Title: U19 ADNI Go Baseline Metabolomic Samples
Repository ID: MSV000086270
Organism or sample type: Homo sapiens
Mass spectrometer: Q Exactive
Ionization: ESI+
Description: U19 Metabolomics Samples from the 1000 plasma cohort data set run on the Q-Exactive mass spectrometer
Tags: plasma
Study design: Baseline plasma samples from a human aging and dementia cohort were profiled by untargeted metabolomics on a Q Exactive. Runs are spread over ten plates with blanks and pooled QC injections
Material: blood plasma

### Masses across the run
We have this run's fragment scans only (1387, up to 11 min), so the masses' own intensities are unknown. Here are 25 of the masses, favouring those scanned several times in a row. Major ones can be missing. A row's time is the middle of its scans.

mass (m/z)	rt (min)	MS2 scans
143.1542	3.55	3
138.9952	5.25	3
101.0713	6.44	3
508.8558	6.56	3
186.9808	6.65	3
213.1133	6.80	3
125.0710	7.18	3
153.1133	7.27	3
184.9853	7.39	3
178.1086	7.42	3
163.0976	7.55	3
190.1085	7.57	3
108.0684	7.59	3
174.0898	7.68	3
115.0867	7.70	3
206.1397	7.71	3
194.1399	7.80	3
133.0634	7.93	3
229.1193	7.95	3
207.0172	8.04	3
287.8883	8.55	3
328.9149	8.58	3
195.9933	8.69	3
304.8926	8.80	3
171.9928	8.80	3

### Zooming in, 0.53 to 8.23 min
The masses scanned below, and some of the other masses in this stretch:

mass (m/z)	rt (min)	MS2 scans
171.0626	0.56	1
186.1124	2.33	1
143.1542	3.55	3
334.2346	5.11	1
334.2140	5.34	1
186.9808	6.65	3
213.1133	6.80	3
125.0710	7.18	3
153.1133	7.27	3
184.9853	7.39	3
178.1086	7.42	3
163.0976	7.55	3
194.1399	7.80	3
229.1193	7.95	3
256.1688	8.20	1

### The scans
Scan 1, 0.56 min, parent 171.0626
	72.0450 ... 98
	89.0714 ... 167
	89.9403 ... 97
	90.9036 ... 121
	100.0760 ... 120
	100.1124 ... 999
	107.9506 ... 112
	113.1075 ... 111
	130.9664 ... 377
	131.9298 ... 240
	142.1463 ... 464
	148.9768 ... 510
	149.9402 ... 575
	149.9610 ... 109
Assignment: Composition C6H12NaO4+; not identified further. Another ion of the same compound would help confirm this. Some main peaks are unassigned, so the spectrum may be mixed.

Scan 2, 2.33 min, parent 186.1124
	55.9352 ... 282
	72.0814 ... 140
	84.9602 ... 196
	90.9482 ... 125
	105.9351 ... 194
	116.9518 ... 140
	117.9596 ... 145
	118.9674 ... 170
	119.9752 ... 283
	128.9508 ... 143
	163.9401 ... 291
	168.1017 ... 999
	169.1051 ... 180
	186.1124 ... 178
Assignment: Likely formula C9H15NO3 ([M+H]+, ion C9H16NO3+). Some main peaks are unassigned, so the spectrum may be mixed.

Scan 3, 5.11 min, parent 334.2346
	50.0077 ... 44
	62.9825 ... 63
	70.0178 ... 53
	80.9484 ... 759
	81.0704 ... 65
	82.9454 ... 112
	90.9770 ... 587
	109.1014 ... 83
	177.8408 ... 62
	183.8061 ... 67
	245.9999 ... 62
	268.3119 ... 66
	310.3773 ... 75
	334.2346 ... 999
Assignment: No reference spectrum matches. Formula: undetermined. Low-mass fragments fit 109.1014 C8H13+, 81.0704 C6H9+.

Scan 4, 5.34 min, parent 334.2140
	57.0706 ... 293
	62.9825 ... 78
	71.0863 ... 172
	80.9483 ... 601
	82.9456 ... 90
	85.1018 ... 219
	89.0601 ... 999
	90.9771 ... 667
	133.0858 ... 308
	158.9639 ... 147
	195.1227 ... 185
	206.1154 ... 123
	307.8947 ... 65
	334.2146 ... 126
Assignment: Best ion formula, uncertain: C18H33KNO2+. Another ion of the same compound would help confirm this. Some main peaks are unassigned, so the spectrum may be mixed.

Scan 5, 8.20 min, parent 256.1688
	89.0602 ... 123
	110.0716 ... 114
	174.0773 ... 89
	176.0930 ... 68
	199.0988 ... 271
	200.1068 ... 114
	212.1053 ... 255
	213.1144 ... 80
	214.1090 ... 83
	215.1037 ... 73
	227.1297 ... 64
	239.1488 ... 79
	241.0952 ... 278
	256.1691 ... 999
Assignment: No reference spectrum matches. Formula: undetermined. Mass differences fit C4H8 to 200.1068.

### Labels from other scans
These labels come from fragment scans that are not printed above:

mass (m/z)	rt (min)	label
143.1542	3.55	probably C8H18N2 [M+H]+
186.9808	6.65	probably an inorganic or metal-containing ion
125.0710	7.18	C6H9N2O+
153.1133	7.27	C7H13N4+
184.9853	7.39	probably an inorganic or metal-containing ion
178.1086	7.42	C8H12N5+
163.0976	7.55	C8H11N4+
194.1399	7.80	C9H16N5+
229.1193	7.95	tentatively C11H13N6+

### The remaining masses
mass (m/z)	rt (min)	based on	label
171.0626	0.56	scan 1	probably C6H12NaO4+ (the spectrum may be mixed)
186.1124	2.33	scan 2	probably C9H15NO3 [M+H]+ (the spectrum may be mixed)
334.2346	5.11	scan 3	unlabelled
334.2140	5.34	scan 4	tentatively C18H33KNO2+ (the spectrum may be mixed)
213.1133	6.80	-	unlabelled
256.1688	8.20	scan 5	unlabelled